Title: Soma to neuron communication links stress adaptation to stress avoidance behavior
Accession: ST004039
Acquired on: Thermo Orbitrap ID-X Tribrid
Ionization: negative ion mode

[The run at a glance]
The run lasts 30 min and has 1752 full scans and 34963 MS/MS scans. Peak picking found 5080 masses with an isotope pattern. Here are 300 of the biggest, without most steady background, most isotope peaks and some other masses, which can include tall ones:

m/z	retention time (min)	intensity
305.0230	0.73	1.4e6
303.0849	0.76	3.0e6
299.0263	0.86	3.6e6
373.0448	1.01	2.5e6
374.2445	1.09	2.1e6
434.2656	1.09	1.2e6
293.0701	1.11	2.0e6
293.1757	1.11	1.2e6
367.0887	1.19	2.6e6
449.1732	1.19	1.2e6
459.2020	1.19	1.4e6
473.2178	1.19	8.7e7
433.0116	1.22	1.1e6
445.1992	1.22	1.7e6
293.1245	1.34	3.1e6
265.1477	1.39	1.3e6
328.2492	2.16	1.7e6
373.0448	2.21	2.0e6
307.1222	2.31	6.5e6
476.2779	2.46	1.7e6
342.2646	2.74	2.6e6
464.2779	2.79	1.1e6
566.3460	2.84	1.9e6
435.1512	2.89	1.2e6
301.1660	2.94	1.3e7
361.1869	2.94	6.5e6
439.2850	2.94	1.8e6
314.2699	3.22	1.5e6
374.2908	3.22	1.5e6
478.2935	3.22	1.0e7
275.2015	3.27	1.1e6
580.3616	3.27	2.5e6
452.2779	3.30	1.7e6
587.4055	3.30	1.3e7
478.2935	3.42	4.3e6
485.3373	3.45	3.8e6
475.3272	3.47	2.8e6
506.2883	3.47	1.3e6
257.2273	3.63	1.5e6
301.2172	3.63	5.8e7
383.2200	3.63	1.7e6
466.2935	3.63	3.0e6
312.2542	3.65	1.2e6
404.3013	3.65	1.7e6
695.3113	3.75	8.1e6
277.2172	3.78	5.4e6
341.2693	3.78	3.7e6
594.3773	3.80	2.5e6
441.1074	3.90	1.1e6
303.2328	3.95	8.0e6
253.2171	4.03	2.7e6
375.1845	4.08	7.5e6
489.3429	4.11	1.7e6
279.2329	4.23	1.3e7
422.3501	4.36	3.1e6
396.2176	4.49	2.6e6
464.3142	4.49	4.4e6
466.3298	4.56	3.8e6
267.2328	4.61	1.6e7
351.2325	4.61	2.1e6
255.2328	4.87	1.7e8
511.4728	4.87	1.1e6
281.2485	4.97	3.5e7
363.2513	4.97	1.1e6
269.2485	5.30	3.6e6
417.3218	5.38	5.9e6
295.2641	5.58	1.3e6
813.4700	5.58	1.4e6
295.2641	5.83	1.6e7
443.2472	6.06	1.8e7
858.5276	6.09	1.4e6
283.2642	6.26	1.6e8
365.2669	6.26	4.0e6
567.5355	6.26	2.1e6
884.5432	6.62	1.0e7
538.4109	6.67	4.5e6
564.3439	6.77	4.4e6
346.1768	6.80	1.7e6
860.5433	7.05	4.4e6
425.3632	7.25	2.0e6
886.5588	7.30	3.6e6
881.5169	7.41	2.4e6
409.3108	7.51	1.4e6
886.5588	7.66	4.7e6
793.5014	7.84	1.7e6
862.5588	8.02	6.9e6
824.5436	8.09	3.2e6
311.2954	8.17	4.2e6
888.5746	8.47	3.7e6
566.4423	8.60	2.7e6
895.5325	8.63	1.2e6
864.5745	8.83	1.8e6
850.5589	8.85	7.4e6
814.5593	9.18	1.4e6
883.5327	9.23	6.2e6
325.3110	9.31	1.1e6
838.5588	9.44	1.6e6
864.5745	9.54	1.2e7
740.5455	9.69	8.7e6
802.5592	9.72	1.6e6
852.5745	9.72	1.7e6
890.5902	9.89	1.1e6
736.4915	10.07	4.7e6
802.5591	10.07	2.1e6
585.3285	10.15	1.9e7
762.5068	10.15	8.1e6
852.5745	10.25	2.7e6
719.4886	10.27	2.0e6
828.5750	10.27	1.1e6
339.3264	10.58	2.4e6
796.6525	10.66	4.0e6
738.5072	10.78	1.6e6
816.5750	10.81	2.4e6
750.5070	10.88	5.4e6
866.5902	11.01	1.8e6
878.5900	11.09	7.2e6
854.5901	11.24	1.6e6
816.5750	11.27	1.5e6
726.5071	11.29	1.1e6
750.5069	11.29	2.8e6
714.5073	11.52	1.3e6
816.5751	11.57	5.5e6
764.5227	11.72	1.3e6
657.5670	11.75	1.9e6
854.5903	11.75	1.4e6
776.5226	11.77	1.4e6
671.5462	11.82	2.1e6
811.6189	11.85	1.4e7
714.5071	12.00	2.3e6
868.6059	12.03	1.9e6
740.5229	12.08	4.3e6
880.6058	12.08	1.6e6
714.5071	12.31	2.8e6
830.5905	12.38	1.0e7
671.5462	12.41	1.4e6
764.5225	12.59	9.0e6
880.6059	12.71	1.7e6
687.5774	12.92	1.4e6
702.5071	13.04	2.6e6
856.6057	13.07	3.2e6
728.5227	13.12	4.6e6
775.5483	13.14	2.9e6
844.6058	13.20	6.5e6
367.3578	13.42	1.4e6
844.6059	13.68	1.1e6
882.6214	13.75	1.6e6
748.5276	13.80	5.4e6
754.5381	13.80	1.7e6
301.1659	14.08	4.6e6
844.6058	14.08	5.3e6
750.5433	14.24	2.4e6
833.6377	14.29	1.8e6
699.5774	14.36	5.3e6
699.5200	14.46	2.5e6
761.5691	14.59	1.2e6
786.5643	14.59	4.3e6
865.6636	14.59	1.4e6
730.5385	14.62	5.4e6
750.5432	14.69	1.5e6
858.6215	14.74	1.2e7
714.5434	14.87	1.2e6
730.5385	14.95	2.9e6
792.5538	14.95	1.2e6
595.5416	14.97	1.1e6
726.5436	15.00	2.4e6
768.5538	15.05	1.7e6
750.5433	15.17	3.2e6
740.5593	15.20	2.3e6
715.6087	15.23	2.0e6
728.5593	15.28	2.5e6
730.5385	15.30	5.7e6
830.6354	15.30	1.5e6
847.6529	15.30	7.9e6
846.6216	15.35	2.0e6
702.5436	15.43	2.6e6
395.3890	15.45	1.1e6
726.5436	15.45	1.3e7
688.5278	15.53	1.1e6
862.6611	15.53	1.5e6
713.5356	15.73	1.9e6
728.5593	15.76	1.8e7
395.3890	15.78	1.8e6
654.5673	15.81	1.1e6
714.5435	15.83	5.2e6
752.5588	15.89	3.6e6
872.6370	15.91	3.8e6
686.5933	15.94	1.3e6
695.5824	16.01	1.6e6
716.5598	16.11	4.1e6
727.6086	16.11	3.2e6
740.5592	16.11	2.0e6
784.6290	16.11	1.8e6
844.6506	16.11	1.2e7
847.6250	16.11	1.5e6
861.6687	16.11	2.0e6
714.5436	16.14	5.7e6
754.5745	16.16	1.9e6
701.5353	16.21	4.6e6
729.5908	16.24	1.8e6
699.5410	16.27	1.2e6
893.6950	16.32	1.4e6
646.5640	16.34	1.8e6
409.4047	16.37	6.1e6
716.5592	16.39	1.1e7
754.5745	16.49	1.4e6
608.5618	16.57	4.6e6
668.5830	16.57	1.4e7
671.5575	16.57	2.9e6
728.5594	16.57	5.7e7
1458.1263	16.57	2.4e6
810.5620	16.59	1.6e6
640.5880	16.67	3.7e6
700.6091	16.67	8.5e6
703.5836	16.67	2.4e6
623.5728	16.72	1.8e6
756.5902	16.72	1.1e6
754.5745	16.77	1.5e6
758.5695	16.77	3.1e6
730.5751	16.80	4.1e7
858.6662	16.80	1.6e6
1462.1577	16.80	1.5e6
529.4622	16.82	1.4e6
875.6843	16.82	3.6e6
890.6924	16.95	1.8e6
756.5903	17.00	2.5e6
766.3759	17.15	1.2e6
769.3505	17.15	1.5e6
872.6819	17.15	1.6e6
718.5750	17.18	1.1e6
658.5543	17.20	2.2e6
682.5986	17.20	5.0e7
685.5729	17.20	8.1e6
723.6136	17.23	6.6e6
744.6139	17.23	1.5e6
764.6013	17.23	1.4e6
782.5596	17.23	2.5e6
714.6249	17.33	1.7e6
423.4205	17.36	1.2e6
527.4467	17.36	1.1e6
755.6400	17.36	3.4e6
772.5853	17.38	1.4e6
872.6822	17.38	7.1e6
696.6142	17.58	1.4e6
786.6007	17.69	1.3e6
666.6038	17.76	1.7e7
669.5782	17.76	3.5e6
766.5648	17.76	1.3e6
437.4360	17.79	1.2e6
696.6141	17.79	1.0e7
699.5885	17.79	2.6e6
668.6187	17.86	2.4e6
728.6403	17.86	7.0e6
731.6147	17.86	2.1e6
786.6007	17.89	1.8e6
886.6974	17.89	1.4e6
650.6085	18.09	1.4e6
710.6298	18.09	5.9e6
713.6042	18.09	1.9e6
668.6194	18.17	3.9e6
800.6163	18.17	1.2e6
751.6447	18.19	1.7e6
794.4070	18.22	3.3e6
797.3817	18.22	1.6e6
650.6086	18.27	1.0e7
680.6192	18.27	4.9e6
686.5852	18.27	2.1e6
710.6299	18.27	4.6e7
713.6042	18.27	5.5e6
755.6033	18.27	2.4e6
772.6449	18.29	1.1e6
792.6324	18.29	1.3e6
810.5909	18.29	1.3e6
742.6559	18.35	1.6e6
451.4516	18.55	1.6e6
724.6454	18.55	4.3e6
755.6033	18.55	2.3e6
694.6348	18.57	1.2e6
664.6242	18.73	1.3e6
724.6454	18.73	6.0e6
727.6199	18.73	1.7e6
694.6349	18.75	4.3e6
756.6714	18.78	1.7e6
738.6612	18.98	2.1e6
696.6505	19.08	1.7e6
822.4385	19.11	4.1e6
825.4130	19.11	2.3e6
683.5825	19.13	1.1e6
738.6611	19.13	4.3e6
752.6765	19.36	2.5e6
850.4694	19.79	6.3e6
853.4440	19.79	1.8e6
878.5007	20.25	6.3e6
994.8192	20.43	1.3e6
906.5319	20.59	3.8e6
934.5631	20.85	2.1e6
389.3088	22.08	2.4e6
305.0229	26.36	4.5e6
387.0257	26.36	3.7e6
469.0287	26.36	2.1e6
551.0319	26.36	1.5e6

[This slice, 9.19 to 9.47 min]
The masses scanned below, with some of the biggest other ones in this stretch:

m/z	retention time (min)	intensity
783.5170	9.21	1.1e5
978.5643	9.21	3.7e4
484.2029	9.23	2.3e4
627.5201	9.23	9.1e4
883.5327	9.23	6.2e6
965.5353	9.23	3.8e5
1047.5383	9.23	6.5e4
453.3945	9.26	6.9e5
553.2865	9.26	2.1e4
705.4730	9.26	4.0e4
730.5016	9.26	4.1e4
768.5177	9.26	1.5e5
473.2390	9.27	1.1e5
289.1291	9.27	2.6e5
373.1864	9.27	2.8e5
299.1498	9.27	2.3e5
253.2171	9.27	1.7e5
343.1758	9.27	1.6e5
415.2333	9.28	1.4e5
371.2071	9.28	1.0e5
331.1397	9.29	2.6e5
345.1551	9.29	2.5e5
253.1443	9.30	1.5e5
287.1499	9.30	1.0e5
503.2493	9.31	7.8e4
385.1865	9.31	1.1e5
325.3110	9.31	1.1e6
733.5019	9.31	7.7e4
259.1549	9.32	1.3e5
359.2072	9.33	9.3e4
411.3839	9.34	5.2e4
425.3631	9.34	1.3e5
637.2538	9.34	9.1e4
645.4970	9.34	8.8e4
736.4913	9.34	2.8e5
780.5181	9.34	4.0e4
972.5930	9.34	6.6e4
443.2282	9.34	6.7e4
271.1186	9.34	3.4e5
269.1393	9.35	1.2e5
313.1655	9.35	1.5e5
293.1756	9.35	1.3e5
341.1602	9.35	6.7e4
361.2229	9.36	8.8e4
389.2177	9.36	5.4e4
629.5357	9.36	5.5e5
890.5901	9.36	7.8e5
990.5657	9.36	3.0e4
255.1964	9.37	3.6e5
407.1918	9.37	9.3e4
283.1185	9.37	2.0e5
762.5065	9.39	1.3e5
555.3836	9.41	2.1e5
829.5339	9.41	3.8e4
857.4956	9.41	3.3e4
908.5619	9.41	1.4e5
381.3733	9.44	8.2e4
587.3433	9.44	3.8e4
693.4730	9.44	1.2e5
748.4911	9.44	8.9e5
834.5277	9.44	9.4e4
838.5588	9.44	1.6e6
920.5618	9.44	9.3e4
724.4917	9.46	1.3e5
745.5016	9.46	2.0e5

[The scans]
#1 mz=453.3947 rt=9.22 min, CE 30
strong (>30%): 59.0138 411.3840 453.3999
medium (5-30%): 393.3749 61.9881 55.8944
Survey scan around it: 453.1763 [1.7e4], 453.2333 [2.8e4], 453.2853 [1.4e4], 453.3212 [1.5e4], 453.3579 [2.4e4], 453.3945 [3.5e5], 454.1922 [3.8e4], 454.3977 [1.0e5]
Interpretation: Neutral losses: C2H2O to 411.3840, C2H4O2 to 393.3749. Ranked ion formulas (unconfirmed): C28H53O4- 0.77. Top candidate: [M-H]- of C28H54O4. Under C28H53O4-: assigned product ions: 411.3840 C26H51O3-, 59.0138 C2H3O2-. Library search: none.

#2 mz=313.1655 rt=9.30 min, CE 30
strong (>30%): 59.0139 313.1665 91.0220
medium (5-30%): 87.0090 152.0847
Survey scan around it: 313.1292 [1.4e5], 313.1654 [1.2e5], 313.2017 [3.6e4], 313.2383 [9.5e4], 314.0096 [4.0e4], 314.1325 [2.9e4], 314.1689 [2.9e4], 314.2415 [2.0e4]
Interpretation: Ion formula probably C16H25O6-. (p = 0.72) The spectrum may be mixed.
Fragment ions: 59.0139 C2H3O2-; 87.0090 C3H3O3-; 152.0847 C9H12O2-•; 313.1665 C16H25O6- (precursor)

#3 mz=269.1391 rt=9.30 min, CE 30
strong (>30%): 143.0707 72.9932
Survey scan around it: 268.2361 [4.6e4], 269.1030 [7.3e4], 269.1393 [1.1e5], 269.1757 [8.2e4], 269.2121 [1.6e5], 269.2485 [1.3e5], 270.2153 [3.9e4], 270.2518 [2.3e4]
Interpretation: Ion formula probably C14H21O5-. A better scan would help confirm this. (p = 0.87) The spectrum may be mixed.
Fragment ions: 72.9932 C2HO3-; 143.0707 C7H11O3-

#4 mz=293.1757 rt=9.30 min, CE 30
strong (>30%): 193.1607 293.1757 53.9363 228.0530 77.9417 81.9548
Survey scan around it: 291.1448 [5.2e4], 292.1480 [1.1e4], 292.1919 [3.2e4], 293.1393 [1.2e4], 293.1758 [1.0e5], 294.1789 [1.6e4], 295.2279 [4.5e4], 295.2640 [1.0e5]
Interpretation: Composition C17H25O4-; not identified further.

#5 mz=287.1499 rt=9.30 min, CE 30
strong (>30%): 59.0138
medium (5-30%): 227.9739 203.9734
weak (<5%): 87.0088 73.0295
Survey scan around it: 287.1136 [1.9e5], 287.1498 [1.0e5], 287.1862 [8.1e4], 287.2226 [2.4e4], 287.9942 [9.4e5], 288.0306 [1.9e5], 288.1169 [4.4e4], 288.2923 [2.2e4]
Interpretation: Ion formula probably C14H23O6-. (p = 0.57) The spectrum may be mixed.
Fragment ions: 59.0138 C2H3O2-; 73.0295 C3H5O2-; 87.0088 C3H3O3-

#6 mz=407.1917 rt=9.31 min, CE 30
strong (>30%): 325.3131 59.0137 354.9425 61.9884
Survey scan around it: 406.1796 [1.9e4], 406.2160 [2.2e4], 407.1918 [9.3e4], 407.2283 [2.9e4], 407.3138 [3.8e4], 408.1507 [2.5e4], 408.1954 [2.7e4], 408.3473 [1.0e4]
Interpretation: Ion formula probably C18H31O10-. A better scan would help confirm this. Some main peaks are unassigned, so the spectrum may be mixed.

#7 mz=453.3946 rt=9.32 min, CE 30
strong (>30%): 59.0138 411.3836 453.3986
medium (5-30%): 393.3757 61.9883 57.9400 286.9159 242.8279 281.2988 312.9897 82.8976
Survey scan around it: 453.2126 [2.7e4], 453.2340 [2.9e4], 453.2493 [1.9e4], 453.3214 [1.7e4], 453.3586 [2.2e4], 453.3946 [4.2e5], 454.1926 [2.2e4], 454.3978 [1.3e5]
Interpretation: Neutral losses: C2H2O to 411.3836. Ranked ion formulas (unconfirmed): C28H53O4- 0.86. Top candidate: [M-H]- of C28H54O4. Under C28H53O4-: fragment formulas: 411.3836 C26H51O3-, 59.0138 C2H3O2-. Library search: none.

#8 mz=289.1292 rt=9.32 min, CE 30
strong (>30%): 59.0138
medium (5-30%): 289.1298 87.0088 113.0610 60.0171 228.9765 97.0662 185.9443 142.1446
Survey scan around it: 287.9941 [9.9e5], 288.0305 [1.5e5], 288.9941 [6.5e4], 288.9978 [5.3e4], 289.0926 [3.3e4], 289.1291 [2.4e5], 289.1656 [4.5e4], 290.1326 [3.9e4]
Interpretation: Ion formula probably C13H21O7-. (p = 0.80).
Fragment ions: 59.0138 C2H3O2-; 87.0088 C3H3O3-; 97.0662 C6H9O-; 113.0610 C6H9O2-; 289.1298 C13H21O7- (precursor)

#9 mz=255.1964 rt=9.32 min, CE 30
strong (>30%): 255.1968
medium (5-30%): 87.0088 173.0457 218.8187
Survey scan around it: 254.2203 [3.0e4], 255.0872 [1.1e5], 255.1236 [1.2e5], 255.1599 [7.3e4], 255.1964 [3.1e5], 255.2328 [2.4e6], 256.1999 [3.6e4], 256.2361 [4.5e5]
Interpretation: Ion formula probably C15H27O3-. The spectrum may be mixed.

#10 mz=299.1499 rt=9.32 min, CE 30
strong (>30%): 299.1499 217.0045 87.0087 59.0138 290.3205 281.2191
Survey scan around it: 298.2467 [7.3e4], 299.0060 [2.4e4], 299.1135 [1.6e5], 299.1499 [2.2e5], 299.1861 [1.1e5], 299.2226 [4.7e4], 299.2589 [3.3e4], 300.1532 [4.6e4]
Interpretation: Ion formula probably C15H23O6-. A better scan would help confirm this. The spectrum may be mixed.

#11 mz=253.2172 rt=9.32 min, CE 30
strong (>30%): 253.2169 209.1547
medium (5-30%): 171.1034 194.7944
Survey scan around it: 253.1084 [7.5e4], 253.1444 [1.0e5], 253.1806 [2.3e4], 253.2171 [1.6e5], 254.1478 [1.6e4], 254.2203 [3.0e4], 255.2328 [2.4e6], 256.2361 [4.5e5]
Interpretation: Composition C16H29O2-; not identified further. May be an in-source fragment. (p = 0.91).
Fragment ions: 209.1547 C13H21O2-; 253.2169 C16H29O2- (precursor)

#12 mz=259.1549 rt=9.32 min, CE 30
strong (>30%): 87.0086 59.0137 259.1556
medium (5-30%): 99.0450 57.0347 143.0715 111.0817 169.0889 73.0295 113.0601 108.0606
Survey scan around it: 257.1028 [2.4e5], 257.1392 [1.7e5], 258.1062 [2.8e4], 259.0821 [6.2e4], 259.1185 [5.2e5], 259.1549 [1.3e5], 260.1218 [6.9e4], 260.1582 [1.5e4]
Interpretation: Composition C13H23O5-; not identified further. (p = 1.00).
Fragment ions: 57.0347 C3H5O-; 59.0137 C2H3O2-; 73.0295 C3H5O2-; 87.0086 C3H3O3-; 99.0450 C5H7O2-; 111.0817 C7H11O-; 113.0601 C6H9O2-; 143.0715 C7H11O3-; 259.1556 C13H23O5- (precursor)

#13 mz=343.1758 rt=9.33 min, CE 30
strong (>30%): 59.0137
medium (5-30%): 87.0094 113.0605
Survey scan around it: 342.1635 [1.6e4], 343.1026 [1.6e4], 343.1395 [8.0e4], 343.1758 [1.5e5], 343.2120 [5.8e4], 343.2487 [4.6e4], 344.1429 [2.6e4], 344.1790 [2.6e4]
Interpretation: Composition C17H27O7-; not identified further. (p = 0.98).
Fragment ions: 59.0137 C2H3O2-; 87.0094 C3H3O3-; 113.0605 C6H9O2-

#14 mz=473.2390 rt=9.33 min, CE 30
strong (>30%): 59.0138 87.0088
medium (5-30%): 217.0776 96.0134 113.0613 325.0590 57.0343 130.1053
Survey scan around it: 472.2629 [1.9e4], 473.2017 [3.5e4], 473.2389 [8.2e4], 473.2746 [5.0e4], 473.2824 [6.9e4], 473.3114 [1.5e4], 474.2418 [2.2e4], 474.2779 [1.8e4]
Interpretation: Ion formula probably C23H37O10-. A better scan would help confirm this. (p = 0.71) The spectrum may be mixed.
Fragment ions: 57.0343 C3H5O-; 59.0138 C2H3O2-; 87.0088 C3H3O3-; 113.0613 C6H9O2-

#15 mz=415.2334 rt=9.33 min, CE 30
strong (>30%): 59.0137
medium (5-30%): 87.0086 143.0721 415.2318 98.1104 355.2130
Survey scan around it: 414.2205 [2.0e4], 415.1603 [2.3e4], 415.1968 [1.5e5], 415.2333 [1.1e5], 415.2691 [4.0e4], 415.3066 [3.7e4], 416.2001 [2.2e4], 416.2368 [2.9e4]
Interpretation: Composition C21H35O8-; not identified further. (p = 0.95).
Fragment ions: 59.0137 C2H3O2-; 87.0086 C3H3O3-; 143.0721 C7H11O3-; 355.2130 C19H31O6-; 415.2318 C21H35O8- (precursor)

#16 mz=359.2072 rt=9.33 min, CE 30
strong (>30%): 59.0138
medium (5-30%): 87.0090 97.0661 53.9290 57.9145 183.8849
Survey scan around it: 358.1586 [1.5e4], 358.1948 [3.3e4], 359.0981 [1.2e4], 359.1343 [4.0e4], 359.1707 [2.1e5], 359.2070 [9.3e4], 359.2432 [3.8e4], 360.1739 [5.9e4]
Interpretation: Composition C18H31O7-; not identified further. (p = 0.98).
Fragment ions: 59.0138 C2H3O2-; 87.0090 C3H3O3-; 97.0661 C6H9O-

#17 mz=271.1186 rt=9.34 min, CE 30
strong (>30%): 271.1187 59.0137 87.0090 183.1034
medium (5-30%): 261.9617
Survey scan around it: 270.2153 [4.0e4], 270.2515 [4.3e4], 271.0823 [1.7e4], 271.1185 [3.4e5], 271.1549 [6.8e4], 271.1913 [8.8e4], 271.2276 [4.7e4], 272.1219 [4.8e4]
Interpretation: Composition C13H19O6-; not identified further. (p = 0.90).
Fragment ions: 59.0137 C2H3O2-; 87.0090 C3H3O3-; 183.1034 C10H15O3-; 271.1187 C13H19O6- (precursor)

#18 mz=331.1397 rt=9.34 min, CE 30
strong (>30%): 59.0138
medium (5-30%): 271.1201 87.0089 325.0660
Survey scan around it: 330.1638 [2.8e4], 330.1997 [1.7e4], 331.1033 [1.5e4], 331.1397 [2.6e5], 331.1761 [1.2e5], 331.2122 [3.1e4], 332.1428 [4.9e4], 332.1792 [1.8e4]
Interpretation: Composition C15H23O8-; not identified further. (p = 0.99).
Fragment ions: 59.0138 C2H3O2-; 87.0089 C3H3O3-

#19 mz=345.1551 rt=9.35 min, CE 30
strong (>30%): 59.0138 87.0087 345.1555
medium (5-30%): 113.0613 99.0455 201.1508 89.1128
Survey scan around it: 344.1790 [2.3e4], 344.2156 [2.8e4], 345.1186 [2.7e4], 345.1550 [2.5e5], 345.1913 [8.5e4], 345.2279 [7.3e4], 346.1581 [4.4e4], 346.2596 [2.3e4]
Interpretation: Composition C16H25O8-; not identified further. (p = 0.97).
Fragment ions: 59.0138 C2H3O2-; 87.0087 C3H3O3-; 99.0455 C5H7O2-; 113.0613 C6H9O2-; 345.1555 C16H25O8- (precursor)

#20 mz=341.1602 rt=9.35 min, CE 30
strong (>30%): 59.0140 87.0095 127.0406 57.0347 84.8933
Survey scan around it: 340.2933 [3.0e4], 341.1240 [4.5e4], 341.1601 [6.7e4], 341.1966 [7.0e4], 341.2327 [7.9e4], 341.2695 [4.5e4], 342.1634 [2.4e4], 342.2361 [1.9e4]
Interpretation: Composition C17H25O7-; not identified further. (p = 0.99).
Fragment ions: 57.0347 C3H5O-; 59.0140 C2H3O2-; 87.0095 C3H3O3-; 127.0406 C6H7O3-

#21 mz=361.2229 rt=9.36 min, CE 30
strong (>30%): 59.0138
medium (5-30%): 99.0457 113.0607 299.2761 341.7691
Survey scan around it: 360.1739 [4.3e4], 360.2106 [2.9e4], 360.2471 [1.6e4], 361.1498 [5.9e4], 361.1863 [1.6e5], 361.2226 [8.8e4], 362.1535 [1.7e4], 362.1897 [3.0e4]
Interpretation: Composition C18H33O7-; not identified further. (p = 0.97).
Fragment ions: 59.0138 C2H3O2-; 99.0457 C5H7O2-; 113.0607 C6H9O2-

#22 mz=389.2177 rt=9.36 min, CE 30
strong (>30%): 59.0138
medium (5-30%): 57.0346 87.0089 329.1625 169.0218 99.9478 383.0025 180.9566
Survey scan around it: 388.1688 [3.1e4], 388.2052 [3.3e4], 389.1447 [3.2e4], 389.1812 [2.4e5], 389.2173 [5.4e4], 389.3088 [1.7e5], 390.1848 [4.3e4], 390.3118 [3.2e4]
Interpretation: Composition C19H33O8-; not identified further. (p = 0.98).
Fragment ions: 57.0346 C3H5O-; 59.0138 C2H3O2-; 87.0089 C3H3O3-

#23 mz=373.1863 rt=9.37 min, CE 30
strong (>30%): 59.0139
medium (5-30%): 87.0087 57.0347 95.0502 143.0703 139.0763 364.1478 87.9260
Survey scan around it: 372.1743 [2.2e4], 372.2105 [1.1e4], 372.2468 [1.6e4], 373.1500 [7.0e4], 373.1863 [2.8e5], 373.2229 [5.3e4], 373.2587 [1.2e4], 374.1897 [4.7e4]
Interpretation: Composition C18H29O8-; not identified further. (p = 0.98).
Fragment ions: 57.0347 C3H5O-; 59.0139 C2H3O2-; 87.0087 C3H3O3-; 95.0502 C6H7O-; 139.0763 C8H11O2-

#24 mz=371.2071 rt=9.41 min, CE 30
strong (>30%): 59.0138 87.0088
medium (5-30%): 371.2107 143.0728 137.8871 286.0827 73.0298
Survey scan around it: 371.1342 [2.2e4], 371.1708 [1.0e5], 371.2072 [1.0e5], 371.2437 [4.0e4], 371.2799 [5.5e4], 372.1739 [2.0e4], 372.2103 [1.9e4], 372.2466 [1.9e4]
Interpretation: Composition C19H31O7-; not identified further. A better scan would help confirm this. (p = 0.91) The spectrum may be mixed.
Fragment ions: 59.0138 C2H3O2-; 73.0298 C3H5O2-; 87.0088 C3H3O3-; 371.2107 C19H31O7- (precursor)

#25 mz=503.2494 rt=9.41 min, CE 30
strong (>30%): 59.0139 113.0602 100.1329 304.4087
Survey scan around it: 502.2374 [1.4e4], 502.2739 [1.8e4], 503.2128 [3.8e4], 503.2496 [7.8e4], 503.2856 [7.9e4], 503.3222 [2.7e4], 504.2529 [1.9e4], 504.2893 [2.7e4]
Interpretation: Ion formula probably C24H39O11-. This ion alone may not settle the call. (p = 0.83) The spectrum may be mixed.
Fragment ions: 59.0139 C2H3O2-; 113.0602 C6H9O2-

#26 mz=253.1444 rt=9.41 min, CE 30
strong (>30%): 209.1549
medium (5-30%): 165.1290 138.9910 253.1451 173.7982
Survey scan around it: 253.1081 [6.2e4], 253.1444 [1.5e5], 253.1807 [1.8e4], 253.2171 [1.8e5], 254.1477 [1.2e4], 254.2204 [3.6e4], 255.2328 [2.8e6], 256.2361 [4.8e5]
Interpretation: Ion C14H21O4-, likely [M-H]- of C14H22O4; structure open. (p = 0.77) The spectrum may be mixed.
Fragment ions: 165.1290 C11H17O-; 209.1549 C13H21O2-; 253.1451 C14H21O4- (precursor)
Candidates for C14H22O4 [M-H]-, with the chance of each: 26% C=C1C(=O)OC(CCCCCCCC)C1C(=O)O; 5% 4-methyl-2-octyl-5-oxo-2H-furan-3-carboxylic acid, CCCCCCCCC1OC(=O)C(C)=C1C(=O)O; 4% Violapyrone E, Cc1c(O)cc(CCCCC(C)C(C)O)oc1=O; 65% none of these

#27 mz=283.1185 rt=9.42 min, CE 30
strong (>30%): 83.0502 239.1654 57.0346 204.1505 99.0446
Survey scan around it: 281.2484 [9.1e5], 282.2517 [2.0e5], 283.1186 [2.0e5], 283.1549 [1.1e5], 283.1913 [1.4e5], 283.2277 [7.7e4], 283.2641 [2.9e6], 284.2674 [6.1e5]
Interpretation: Ion formula probably C14H19O6-. A better scan would help confirm this. (p = 0.89) The spectrum may be mixed.
Fragment ions: 57.0346 C3H5O-; 83.0502 C5H7O-; 99.0446 C5H7O2-

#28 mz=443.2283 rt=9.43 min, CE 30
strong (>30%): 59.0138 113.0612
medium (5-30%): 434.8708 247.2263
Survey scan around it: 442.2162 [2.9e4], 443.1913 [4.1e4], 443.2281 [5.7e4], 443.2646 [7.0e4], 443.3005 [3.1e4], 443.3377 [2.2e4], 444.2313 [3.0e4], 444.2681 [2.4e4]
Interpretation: Ion formula probably C22H35O9-. This ion alone may not settle the call. (p = 0.77) The spectrum may be mixed.
Fragment ions: 59.0138 C2H3O2-; 113.0612 C6H9O2-

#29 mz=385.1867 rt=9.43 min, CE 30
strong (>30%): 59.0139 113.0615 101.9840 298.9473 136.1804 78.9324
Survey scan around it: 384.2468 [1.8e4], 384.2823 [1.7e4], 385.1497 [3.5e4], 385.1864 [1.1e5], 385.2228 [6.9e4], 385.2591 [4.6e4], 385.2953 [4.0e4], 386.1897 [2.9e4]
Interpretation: Ion formula probably C19H29O8-. A better scan would help confirm this. (p = 0.83) The spectrum may be mixed.
Fragment ions: 59.0139 C2H3O2-; 113.0615 C6H9O2-

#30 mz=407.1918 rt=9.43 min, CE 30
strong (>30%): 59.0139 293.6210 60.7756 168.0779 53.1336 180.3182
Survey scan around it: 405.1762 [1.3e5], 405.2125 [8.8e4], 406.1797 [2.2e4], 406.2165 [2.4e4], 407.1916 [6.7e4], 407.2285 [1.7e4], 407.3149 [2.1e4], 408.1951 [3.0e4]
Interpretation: Composition C18H31O10-; not identified further. This ion alone may not settle the call. Some main peaks are unassigned, so the spectrum may be mixed.

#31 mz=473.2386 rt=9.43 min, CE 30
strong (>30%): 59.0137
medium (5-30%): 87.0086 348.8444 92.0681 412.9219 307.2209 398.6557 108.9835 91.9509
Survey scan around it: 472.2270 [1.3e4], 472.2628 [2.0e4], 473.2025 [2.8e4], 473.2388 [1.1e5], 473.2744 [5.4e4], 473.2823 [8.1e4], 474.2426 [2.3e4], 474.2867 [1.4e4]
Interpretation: Ion formula probably C23H37O10-. A better scan would help confirm this. The spectrum may be mixed.

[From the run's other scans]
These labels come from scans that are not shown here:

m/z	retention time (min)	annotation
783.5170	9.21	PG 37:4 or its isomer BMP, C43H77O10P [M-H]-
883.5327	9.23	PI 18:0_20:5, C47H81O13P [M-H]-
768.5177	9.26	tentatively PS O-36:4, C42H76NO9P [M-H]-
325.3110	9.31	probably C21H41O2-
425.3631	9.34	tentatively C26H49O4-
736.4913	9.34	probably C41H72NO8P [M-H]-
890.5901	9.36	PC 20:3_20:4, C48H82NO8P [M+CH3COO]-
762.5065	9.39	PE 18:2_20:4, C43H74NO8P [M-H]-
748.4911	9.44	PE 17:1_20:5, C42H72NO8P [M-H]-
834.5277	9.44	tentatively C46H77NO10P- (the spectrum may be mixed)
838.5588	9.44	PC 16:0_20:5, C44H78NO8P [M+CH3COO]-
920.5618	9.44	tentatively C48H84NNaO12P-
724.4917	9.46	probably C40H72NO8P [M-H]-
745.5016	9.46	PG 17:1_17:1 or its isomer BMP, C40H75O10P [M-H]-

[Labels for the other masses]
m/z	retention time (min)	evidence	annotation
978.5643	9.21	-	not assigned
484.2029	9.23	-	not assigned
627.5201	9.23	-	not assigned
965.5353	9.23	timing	probably [M-H+CH3COONa]- of the molecule that gives 883.5327 (PI 18:0_20:5)
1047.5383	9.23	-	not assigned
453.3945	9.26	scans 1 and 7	not assigned
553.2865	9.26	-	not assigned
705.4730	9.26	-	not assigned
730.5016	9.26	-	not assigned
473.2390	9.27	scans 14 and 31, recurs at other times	tentatively C23H37O10- (the spectrum may be mixed) (perhaps background, or a peak's tail)
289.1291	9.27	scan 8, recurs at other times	tentatively C13H21O7- (perhaps background, or a peak's tail)
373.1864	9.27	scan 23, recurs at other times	C18H29O8- (perhaps background, or a peak's tail)
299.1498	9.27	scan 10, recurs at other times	tentatively C15H23O6- (the spectrum may be mixed) (perhaps background, or a peak's tail)
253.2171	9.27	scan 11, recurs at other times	C16H29O2- (perhaps background, or a peak's tail)
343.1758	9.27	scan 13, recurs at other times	C17H27O7- (perhaps background, or a peak's tail)
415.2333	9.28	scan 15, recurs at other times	C21H35O8- (perhaps background, or a peak's tail)
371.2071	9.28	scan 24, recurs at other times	probably C19H31O7- (the spectrum may be mixed) (perhaps background, or a peak's tail)
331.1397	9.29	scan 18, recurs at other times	C15H23O8- (perhaps background, or a peak's tail)
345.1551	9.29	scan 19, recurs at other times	C16H25O8- (perhaps background, or a peak's tail)
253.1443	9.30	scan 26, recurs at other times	probably C14H22O4 [M-H]- (the spectrum may be mixed) (perhaps background, or a peak's tail)
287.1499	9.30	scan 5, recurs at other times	tentatively C14H23O6- (the spectrum may be mixed) (perhaps background, or a peak's tail)
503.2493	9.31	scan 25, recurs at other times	tentatively C24H39O11- (the spectrum may be mixed) (perhaps background, or a peak's tail)
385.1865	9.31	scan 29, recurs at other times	tentatively C19H29O8- (the spectrum may be mixed) (perhaps background, or a peak's tail)
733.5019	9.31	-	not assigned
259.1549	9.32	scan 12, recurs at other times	C13H23O5- (perhaps background, or a peak's tail)
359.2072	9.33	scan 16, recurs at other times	C18H31O7- (perhaps background, or a peak's tail)
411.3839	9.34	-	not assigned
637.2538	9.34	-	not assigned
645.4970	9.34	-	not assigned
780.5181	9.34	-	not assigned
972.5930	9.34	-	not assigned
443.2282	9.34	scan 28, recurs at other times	tentatively C22H35O9- (the spectrum may be mixed) (perhaps background, or a peak's tail)
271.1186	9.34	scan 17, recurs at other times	C13H19O6- (perhaps background, or a peak's tail)
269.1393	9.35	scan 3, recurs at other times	tentatively C14H21O5- (the spectrum may be mixed) (perhaps background, or a peak's tail)
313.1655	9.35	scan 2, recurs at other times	tentatively C16H25O6- (the spectrum may be mixed) (perhaps background, or a peak's tail)
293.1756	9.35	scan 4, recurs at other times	probably C17H25O4- (perhaps background, or a peak's tail)
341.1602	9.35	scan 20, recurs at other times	C17H25O7- (perhaps background, or a peak's tail)
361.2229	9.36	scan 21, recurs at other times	C18H33O7- (perhaps background, or a peak's tail)
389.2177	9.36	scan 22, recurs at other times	C19H33O8- (perhaps background, or a peak's tail)
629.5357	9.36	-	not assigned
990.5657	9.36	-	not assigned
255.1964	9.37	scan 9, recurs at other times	tentatively C15H27O3- (the spectrum may be mixed) (perhaps background, or a peak's tail)
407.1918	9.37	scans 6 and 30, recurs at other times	tentatively C18H31O10- (the spectrum may be mixed) (perhaps background, or a peak's tail)
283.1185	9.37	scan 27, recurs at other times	tentatively C14H19O6- (the spectrum may be mixed) (perhaps background, or a peak's tail)
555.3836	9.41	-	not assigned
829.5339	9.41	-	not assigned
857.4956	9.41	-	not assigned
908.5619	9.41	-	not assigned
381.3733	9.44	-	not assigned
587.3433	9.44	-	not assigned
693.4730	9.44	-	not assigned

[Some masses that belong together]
- At 9.23 min, 2 masses probably come from one molecule, PI 18:0_20:5 (C47H81O13P): 883.5327 [M-H]- and 965.5353 [M-H+CH3COONa]-.